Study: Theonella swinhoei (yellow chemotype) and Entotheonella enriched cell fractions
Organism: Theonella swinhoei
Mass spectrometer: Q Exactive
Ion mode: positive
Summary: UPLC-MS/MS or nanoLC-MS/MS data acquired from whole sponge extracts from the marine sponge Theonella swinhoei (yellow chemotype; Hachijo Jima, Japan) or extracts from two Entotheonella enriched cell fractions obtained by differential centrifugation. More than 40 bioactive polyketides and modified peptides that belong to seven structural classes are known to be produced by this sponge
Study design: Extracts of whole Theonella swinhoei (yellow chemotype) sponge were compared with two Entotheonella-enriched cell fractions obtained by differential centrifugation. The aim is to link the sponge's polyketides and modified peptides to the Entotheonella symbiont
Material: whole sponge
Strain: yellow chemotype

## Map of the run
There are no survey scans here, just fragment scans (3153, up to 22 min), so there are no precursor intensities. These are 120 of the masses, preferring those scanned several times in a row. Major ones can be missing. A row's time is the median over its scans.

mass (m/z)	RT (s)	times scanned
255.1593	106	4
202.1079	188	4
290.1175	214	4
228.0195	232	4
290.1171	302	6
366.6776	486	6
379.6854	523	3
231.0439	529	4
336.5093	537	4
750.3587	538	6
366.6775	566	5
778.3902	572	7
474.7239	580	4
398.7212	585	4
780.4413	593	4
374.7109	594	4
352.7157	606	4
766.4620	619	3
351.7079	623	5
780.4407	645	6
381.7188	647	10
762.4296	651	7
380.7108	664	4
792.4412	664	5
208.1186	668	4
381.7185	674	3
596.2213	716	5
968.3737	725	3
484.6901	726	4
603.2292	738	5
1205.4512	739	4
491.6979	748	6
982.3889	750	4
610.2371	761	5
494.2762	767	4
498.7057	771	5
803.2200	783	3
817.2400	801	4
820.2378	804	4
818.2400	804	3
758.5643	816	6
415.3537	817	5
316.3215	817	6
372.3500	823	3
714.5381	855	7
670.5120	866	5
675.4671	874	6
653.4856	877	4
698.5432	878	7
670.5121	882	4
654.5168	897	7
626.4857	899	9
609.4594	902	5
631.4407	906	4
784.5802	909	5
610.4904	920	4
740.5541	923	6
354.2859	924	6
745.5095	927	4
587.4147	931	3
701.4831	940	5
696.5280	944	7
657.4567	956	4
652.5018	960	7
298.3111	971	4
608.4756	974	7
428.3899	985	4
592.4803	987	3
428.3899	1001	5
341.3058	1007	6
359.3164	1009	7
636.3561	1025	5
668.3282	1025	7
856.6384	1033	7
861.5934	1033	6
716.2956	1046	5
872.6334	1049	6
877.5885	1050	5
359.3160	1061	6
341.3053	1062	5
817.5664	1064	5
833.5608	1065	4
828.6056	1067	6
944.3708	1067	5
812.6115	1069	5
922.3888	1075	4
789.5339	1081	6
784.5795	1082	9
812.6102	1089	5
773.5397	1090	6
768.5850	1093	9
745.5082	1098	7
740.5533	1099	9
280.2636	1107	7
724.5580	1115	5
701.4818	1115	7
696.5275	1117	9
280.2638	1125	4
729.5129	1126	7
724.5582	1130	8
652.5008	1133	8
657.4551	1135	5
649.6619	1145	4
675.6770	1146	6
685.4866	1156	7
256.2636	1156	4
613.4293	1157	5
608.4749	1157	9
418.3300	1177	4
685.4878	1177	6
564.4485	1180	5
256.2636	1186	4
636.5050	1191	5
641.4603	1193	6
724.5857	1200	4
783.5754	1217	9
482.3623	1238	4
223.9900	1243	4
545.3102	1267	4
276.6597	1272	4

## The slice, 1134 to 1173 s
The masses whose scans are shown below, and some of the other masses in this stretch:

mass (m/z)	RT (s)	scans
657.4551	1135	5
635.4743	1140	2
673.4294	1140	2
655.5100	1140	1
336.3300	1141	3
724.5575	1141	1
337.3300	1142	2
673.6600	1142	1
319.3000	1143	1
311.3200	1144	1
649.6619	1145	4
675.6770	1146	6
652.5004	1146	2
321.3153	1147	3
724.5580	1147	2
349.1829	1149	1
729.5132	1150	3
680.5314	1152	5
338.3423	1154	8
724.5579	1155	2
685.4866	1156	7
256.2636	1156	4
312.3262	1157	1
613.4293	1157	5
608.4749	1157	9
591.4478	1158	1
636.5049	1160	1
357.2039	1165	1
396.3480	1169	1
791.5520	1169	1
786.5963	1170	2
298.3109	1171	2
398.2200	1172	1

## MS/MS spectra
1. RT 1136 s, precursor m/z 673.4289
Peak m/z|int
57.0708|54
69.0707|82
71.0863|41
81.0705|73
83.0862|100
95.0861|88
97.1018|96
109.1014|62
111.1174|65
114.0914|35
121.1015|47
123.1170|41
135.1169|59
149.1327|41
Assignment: C34H66KO10+; most likely C34H66O10 as [M+K]+. No structure assigned. This ion alone may not settle the call. (p = 0.83).
Peak formulas, by exact mass: 57.0708 = C4H9+; 69.0707 = C5H9+; 71.0863 = C5H11+; 81.0705 = C6H9+; 83.0862 = C6H11+; 95.0861 = C7H11+; 97.1018 = C7H13+; 109.1014 = C8H13+; 111.1174 = C8H15+; 121.1015 = C9H13+; 123.1170 = C9H15+; 135.1169 = C10H15+; 149.1327 = C11H17+

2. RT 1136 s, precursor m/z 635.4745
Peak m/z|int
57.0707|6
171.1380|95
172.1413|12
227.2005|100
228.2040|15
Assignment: Appears at about the same time as scan 1, and together they fit one molecule, C34H66O10, as [M+K]+ there and [M+H]+ here. Tentatively CCCCCCCCCCCC(=O)OCCOCCOCCOCCOCCOCCOCCOC(=O)CCCCCCC or a related isomer (C34H66O10, [M+H]+). (p = 0.69).
Peak formulas, by exact mass: 57.0707 = C4H9+; 171.1380 = C10H19O2+; 227.2005 = C14H27O2+

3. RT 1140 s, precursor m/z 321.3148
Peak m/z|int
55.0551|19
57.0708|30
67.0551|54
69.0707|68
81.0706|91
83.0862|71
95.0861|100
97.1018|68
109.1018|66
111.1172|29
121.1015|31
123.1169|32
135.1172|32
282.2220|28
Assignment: The ion is C22H41O+. Possibly formed in the source. (p = 1.00).
Peak formulas, by exact mass: 55.0551 = C4H7+; 57.0708 = C4H9+; 67.0551 = C5H7+; 69.0707 = C5H9+; 81.0706 = C6H9+; 83.0862 = C6H11+; 95.0861 = C7H11+; 97.1018 = C7H13+; 109.1018 = C8H13+; 111.1172 = C8H15+; 121.1015 = C9H13+; 123.1169 = C9H15+; 135.1172 = C10H15+

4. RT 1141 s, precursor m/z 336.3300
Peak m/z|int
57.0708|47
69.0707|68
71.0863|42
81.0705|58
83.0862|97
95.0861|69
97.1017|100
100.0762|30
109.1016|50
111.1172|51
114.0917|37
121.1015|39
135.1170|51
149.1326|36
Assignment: Fragments with one fitting formula: 135.1170 C10H15+, 121.1015 C9H13+, 114.0917 C6H12NO+, 111.1172 C8H15+, 109.1016 C8H13+, 100.0762 C5H10NO+, 97.1017 C7H13+, 95.0861 C7H11+, 83.0862 C6H11+, 81.0705 C6H9+, 71.0863 C5H11+, 69.0707 C5H9+, 57.0708 C4H9+.

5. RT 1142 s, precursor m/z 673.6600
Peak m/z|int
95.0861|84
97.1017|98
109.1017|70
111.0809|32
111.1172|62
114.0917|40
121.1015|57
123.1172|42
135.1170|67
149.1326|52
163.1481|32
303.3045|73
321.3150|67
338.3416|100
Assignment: Fragments with one fitting formula: 163.1481 C12H19+, 149.1326 C11H17+, 135.1170 C10H15+, 123.1172 C9H15+, 121.1015 C9H13+, 114.0917 C6H12NO+, 111.1172 C8H15+, 111.0809 C7H11O+, 109.1017 C8H13+, 97.1017 C7H13+, 95.0861 C7H11+. Ranked ion formulas (unconfirmed): C44H85N2O2+, score 0.26.

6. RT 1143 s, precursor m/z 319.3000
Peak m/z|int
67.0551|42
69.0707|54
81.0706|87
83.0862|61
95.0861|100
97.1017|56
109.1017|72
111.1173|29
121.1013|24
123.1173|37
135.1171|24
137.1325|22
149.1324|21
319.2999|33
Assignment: The ion is C22H39O+. (p = 1.00). Class: Fatty Acyls.
Peak formulas, by exact mass: 67.0551 = C5H7+; 69.0707 = C5H9+; 81.0706 = C6H9+; 83.0862 = C6H11+; 95.0861 = C7H11+; 97.1017 = C7H13+; 109.1017 = C8H13+; 111.1173 = C8H15+; 121.1013 = C9H13+; 123.1173 = C9H15+; 135.1171 = C10H15+; 137.1325 = C10H17+; 149.1324 = C11H17+; 319.2999 = C22H39O+ (precursor)

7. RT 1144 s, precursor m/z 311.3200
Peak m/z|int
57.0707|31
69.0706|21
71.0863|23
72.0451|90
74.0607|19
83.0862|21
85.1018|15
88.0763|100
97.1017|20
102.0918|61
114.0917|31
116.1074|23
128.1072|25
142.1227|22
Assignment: Fragments with one fitting formula: 102.0918 C5H12NO+, 97.1017 C7H13+, 88.0763 C4H10NO+, 85.1018 C6H13+, 83.0862 C6H11+, 74.0607 C3H8NO+, 72.0451 C3H6NO+, 71.0863 C5H11+, 69.0706 C5H9+, 57.0707 C4H9+.

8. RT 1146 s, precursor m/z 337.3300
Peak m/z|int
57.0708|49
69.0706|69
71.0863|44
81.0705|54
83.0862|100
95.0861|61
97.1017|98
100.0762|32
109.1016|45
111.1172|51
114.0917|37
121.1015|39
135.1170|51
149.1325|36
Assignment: Fragments with one fitting formula: 135.1170 C10H15+, 121.1015 C9H13+, 114.0917 C6H12NO+, 111.1172 C8H15+, 109.1016 C8H13+, 100.0762 C5H10NO+, 97.1017 C7H13+, 95.0861 C7H11+, 83.0862 C6H11+, 81.0705 C6H9+, 71.0863 C5H11+, 69.0706 C5H9+, 57.0708 C4H9+.

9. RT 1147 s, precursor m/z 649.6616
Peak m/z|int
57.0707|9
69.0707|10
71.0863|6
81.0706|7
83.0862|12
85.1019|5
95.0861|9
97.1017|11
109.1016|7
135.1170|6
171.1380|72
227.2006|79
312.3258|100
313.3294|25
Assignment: Fragments with one fitting formula: 135.1170 C10H15+, 109.1016 C8H13+, 97.1017 C7H13+, 95.0861 C7H11+, 83.0862 C6H11+, 81.0706 C6H9+, 71.0863 C5H11+, 69.0707 C5H9+, 57.0707 C4H9+. Ranked ion formulas (unconfirmed): C42H85N2O2+, score 0.25.

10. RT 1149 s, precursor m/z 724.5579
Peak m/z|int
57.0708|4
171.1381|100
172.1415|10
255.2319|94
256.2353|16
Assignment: C38H78NO11+; most likely C38H74O11 as [M+NH4]+. No structure assigned. (p = 0.95). Class: Glycerolipids.
Peak formulas, by exact mass: 57.0708 = C4H9+; 171.1381 = C10H19O2+; 255.2319 = C16H31O2+
Possible structures for C38H74O11 [M+NH4]+ (probability): CCCCCCCCCCCCCC(=O)OCCOCCOCCOCCOCCOCCOCCOCCOC(=O)CCCCCCC (in silico), p=0.18; CCCCCCCCCCCC(=O)OCCOCCOCCOCCOCCOCCOCCOCCOC(=O)CCCCCCCCC, p=0.04; none of these, p=0.78

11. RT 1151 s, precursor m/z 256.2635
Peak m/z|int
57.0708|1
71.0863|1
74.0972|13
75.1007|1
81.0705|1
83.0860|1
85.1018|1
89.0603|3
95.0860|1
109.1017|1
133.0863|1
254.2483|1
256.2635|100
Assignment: The ion is C16H34NO+. (p = 0.99).
Peak formulas, by exact mass: 57.0708 = C4H9+; 71.0863 = C5H11+; 74.0972 = C4H12N+; 81.0705 = C6H9+; 83.0860 = C6H11+; 85.1018 = C6H13+; 95.0860 = C7H11+; 109.1017 = C8H13+; 256.2635 = C16H34NO+ (precursor)

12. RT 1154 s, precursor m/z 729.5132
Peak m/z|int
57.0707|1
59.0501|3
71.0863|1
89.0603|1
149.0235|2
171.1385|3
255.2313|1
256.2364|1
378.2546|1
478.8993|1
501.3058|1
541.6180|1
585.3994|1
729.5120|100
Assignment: Appears at about the same time as scan 10, and the two masses fit one molecule, C38H74O11, as [M+NH4]+ there and [M+Na]+ here. The ion is then C38H74NaO11+.
Peak formulas, by exact mass: 57.0707 = C4H9+; 59.0501 = C3H7O+; 71.0863 = C5H11+; 149.0235 = C8H5O3+; 171.1385 = C10H19O2+; 501.3058 = C24H46NaO9+; 585.3994 = C30H58NaO9+; 729.5120 = C38H74NaO11+ (precursor)

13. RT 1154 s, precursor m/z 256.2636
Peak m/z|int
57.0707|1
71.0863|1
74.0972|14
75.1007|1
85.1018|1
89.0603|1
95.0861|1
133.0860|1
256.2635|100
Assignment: Tentatively N,N-Diethyldodecanamide, CCCCCCCCCCCC(=O)N(CC)CC or a related isomer (C16H33NO, [M+H]+). (p = 0.51). Class: Fatty Acyls.
Peak formulas, by exact mass: 57.0707 = C4H9+; 71.0863 = C5H11+; 74.0972 = C4H12N+; 85.1018 = C6H13+; 95.0861 = C7H11+; 256.2635 = C16H34NO+ (precursor)

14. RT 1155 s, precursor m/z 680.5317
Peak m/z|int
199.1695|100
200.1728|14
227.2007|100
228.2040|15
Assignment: C36H74NO10+; most likely C36H70O10 as [M+NH4]+. No structure assigned. (p = 0.95).
Peak formulas, by exact mass: 199.1695 = C12H23O2+; 227.2007 = C14H27O2+
Possible structures for C36H70O10 [M+NH4]+ (probability): CCCCCCCCCCCC(=O)OCCOCCOCCOCCOCCOCCOCCOC(=O)CCCCCCCCC, p=0.50; CCCCCCCCCCCCCC(=O)OCCOCCOCCOCCOCCOCCOCCOC(=O)CCCCCCC (in silico), p=0.06; none of these, p=0.44

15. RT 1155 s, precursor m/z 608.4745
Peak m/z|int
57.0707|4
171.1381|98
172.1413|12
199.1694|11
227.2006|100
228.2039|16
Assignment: [M+NH4]+ of C32H62O9; probably CCCCCCCCCCCC(=O)OCCOCCOCCOCCOCCOCCOC(=O)CCCCCCC or a near isomer. (p = 0.75).
Peak formulas, by exact mass: 171.1381 = C10H19O2+; 199.1694 = C12H23O2+; 227.2006 = C14H27O2+

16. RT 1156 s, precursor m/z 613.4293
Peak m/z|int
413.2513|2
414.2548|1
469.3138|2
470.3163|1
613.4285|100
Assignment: Comes out with scan 15, and the two masses fit one molecule, C32H62O9, as [M+NH4]+ there and [M+Na]+ here. [M+Na]+ of C32H62O9; probably CCCCCCCCCCCC(=O)OCCOCCOCCOCCOCCOCCOC(=O)CCCCCCC or a near isomer. This ion alone may not settle the call. (p = 0.70).
Peak formulas, by exact mass: 413.2513 = C20H38NaO7+; 469.3138 = C24H46NaO7+; 613.4285 = C32H62NaO9+ (precursor)

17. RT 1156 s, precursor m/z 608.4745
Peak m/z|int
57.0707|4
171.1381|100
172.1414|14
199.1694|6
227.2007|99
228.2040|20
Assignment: [M+NH4]+ of C32H62O9; probably CCCCCCCCCCCC(=O)OCCOCCOCCOCCOCCOCCOC(=O)CCCCCCC or a near isomer. (p = 0.75). Class: Glycerolipids.
Peak formulas, by exact mass: 171.1381 = C10H19O2+; 199.1694 = C12H23O2+; 227.2007 = C14H27O2+

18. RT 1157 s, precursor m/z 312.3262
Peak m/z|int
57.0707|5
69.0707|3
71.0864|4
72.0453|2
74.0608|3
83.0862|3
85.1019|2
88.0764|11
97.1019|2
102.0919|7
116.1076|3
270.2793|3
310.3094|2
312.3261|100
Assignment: Tentatively Icosanamide, CCCCCCCCCCCCCCCCCCCC(N)=O or a related isomer (C20H41NO, [M+H]+). (p = 0.52). Class: Fatty Acyls.
Peak formulas, by exact mass: 57.0707 = C4H9+; 69.0707 = C5H9+; 71.0864 = C5H11+; 72.0453 = C3H6NO+; 74.0608 = C3H8NO+; 83.0862 = C6H11+; 85.1019 = C6H13+; 88.0764 = C4H10NO+; 97.1019 = C7H13+; 102.0919 = C5H12NO+; 116.1076 = C6H14NO+; 270.2793 = C17H36NO+ loss of C3H6; 312.3261 = C20H42NO+ (precursor)
Possible structures for C20H41NO [M+H]+ (probability): Icosanamide, CCCCCCCCCCCCCCCCCCCC(N)=O, p=0.35; none of these, p=0.65

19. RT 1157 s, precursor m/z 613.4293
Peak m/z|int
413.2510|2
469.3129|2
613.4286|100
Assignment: Elutes with scan 15, and together they fit one molecule, C32H62O9, as [M+NH4]+ there and [M+Na]+ here. Tentatively CCCCCCCCCCCC(=O)OCCOCCOCCOCCOCCOCCOC(=O)CCCCCCC or a related isomer (C32H62O9, [M+Na]+). This ion alone may not settle the call. (p = 0.68).
Peak formulas, by exact mass: 413.2510 = C20H38NaO7+; 613.4286 = C32H62NaO9+ (precursor)

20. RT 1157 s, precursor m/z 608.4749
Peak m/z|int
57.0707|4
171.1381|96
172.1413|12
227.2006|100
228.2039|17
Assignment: [M+NH4]+ of C32H62O9; probably CCCCCCCCCCCC(=O)OCCOCCOCCOCCOCCOCCOC(=O)CCCCCCC or a near isomer. (p = 0.75). Class: Glycerolipids.
Peak formulas, by exact mass: 171.1381 = C10H19O2+; 227.2006 = C14H27O2+

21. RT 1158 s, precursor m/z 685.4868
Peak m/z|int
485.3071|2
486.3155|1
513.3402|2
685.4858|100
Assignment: The ion is C36H70NaO10+. This ion alone may not settle the call.

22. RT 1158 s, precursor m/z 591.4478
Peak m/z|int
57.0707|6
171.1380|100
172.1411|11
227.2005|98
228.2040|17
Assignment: Elutes with scan 15, and the two masses fit one molecule, C32H62O9, as [M+NH4]+ there and [M+H]+ here. [M+H]+ of C32H62O9; probably CCCCCCCCCCCC(=O)OCCOCCOCCOCCOCCOCCOC(=O)CCCCCCC or a near isomer. (p = 0.73).
Peak formulas, by exact mass: 57.0707 = C4H9+; 171.1380 = C10H19O2+; 227.2005 = C14H27O2+

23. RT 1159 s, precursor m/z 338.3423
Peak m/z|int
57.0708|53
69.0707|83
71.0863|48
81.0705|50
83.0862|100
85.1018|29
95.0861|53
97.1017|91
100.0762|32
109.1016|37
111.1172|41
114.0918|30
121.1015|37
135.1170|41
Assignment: C22H44NO+; most likely C22H43NO as [M+H]+. No structure assigned. (p = 0.94). Class: Fatty Acyls.
Peak formulas, by exact mass: 57.0708 = C4H9+; 69.0707 = C5H9+; 71.0863 = C5H11+; 81.0705 = C6H9+; 83.0862 = C6H11+; 85.1018 = C6H13+; 95.0861 = C7H11+; 97.1017 = C7H13+; 100.0762 = C5H10NO+; 109.1016 = C8H13+; 111.1172 = C8H15+; 114.0918 = C6H12NO+; 121.1015 = C9H13+; 135.1170 = C10H15+

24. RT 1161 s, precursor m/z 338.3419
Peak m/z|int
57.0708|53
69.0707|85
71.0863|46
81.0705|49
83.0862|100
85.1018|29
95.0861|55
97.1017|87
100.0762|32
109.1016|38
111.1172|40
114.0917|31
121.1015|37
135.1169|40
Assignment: C22H44NO+; most likely C22H43NO as [M+H]+. No structure assigned. (p = 0.94). Class: Fatty Acyls.
Peak formulas, by exact mass: 57.0708 = C4H9+; 69.0707 = C5H9+; 71.0863 = C5H11+; 81.0705 = C6H9+; 83.0862 = C6H11+; 85.1018 = C6H13+; 95.0861 = C7H11+; 97.1017 = C7H13+; 100.0762 = C5H10NO+; 109.1016 = C8H13+; 111.1172 = C8H15+; 114.0917 = C6H12NO+; 121.1015 = C9H13+; 135.1169 = C10H15+

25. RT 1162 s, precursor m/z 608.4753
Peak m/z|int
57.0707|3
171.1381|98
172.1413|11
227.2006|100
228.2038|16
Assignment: [M+NH4]+ of C32H62O9; probably CCCCCCCCCCCC(=O)OCCOCCOCCOCCOCCOCCOC(=O)CCCCCCC or a near isomer. (p = 0.75).
Peak formulas, by exact mass: 171.1381 = C10H19O2+; 227.2006 = C14H27O2+

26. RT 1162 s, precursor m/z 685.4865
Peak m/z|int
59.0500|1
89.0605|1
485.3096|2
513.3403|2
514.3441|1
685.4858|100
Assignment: C36H70NaO10+; most likely C36H70O10 as [M+Na]+. No structure assigned. (p = 0.92). Class: Fatty Acyls. This ion alone may not settle the call.
Peak formulas, by exact mass: 59.0500 = C3H7O+; 485.3096 = C24H46NaO8+; 513.3403 = C26H50NaO8+; 685.4858 = C36H70NaO10+ (precursor)

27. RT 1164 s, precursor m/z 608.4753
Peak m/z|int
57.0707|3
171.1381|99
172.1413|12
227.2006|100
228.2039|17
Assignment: [M+NH4]+ of C32H62O9; probably CCCCCCCCCCCC(=O)OCCOCCOCCOCCOCCOCCOC(=O)CCCCCCC or a near isomer. (p = 0.75).
Peak formulas, by exact mass: 171.1381 = C10H19O2+; 227.2006 = C14H27O2+

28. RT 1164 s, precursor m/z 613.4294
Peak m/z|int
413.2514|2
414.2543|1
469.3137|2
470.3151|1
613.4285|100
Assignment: Comes out with scan 15, and the two masses fit one molecule, C32H62O9, as [M+NH4]+ there and [M+Na]+ here. [M+Na]+ of C32H62O9; probably CCCCCCCCCCCC(=O)OCCOCCOCCOCCOCCOCCOC(=O)CCCCCCC or a near isomer. This ion alone may not settle the call. (p = 0.70).
Peak formulas, by exact mass: 413.2514 = C20H38NaO7+; 469.3137 = C24H46NaO7+; 613.4285 = C32H62NaO9+ (precursor)

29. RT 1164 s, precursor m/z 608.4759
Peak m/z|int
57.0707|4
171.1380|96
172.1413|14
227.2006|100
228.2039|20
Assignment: [M+NH4]+ of C32H62O9; probably CCCCCCCCCCCC(=O)OCCOCCOCCOCCOCCOCCOC(=O)CCCCCCC or a near isomer. (p = 0.75). Class: Glycerolipids.
Peak formulas, by exact mass: 171.1380 = C10H19O2+; 227.2006 = C14H27O2+

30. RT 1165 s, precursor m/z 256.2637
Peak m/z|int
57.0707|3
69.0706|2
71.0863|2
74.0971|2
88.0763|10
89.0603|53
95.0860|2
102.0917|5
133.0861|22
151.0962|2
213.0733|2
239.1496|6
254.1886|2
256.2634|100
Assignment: The ion is C16H34NO+.

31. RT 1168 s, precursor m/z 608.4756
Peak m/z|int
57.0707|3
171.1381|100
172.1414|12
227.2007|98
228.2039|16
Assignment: [M+NH4]+ of C32H62O9; probably CCCCCCCCCCCC(=O)OCCOCCOCCOCCOCCOCCOC(=O)CCCCCCC or a near isomer. (p = 0.75).
Peak formulas, by exact mass: 171.1381 = C10H19O2+; 227.2007 = C14H27O2+

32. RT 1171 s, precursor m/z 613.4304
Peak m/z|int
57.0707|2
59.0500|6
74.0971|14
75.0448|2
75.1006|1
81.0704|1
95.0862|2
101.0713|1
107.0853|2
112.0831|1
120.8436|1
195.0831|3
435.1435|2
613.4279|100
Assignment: This mass peaks at the same time as that of scan 15, and the two masses fit one molecule, C32H62O9, as [M+NH4]+ there and [M+Na]+ here. That would make the ion C32H62NaO9+.

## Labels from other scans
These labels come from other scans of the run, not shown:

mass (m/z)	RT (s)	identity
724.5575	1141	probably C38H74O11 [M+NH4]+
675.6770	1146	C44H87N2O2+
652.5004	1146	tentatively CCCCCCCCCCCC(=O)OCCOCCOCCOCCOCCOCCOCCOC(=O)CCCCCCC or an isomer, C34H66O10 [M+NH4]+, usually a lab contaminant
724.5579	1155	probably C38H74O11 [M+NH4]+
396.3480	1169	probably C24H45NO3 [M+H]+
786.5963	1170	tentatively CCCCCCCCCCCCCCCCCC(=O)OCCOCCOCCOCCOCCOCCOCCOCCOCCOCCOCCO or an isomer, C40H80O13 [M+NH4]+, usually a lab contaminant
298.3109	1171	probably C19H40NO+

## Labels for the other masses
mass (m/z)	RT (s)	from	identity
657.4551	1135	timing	probably [M+Na]+ of the molecule that gives 635.4743 (C34H66O10), usually a lab contaminant
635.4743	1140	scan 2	tentatively CCCCCCCCCCCC(=O)OCCOCCOCCOCCOCCOCCOCCOC(=O)CCCCCCC or an isomer, C34H66O10 [M+H]+, usually a lab contaminant
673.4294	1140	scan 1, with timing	probably [M+K]+ of the molecule that gives 635.4743 (C34H66O10), usually a lab contaminant
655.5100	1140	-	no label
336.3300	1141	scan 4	no label
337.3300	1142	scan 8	no label
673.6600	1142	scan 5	no label
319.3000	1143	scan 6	C22H39O+
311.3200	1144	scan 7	no label
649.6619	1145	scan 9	no label
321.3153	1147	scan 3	C22H41O+
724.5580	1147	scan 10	probably C38H74O11 [M+NH4]+
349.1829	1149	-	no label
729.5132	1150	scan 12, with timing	probably [M+Na]+ of the molecule that gives 724.5580 (C38H74O11)
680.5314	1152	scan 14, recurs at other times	probably C36H70O10 [M+NH4]+ (perhaps background, or a peak's tail)
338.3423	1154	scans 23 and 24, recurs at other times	probably C22H43NO [M+H]+ (perhaps background, or a peak's tail)
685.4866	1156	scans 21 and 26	probably C36H70O10 [M+Na]+
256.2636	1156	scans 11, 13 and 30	tentatively N,N-Diethyldodecanamide or an isomer, C16H33NO [M+H]+, usually a lab contaminant
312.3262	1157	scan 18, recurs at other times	tentatively Icosanamide or an isomer, C20H41NO [M+H]+ (perhaps background, or a peak's tail)
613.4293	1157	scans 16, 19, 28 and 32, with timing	probably [M+Na]+ of the molecule that gives 591.4478 (C32H62O9), usually a lab contaminant
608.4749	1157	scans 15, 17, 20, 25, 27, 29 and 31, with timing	probably [M+NH4]+ of the molecule that gives 591.4478 (C32H62O9), usually a lab contaminant
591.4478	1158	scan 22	likely CCCCCCCCCCCC(=O)OCCOCCOCCOCCOCCOCCOC(=O)CCCCCCC or an isomer, C32H62O9 [M+H]+, usually a lab contaminant
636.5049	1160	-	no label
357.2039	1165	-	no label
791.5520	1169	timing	probably [M+Na]+ of the molecule that gives 786.5963 (C40H80O13), usually a lab contaminant
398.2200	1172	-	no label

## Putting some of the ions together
- At 1140 s, 3 masses probably come from one molecule, tentatively CCCCCCCCCCCC(=O)OCCOCCOCCOCCOCCOCCOCCOC(=O)CCCCCCC or an isomer (C34H66O10), usually a lab contaminant: 635.4743 [M+H]+, 657.4551 [M+Na]+ and 673.4294 [M+K]+.
- At 1147 s, 2 masses probably come from one molecule, C38H74O11: 724.5580 [M+NH4]+ and 729.5132 [M+Na]+.
- At 1158 s, 3 masses probably come from one molecule, likely CCCCCCCCCCCC(=O)OCCOCCOCCOCCOCCOCCOC(=O)CCCCCCC or an isomer (C32H62O9), usually a lab contaminant: 591.4478 [M+H]+, 613.4293 [M+Na]+ and 608.4749 [M+NH4]+.
- At 1170 s, 2 masses probably come from one molecule, tentatively CCCCCCCCCCCCCCCCCC(=O)OCCOCCOCCOCCOCCOCCOCCOCCOCCOCCOCCO or an isomer (C40H80O13), usually a lab contaminant: 786.5963 [M+NH4]+ and 791.5520 [M+Na]+.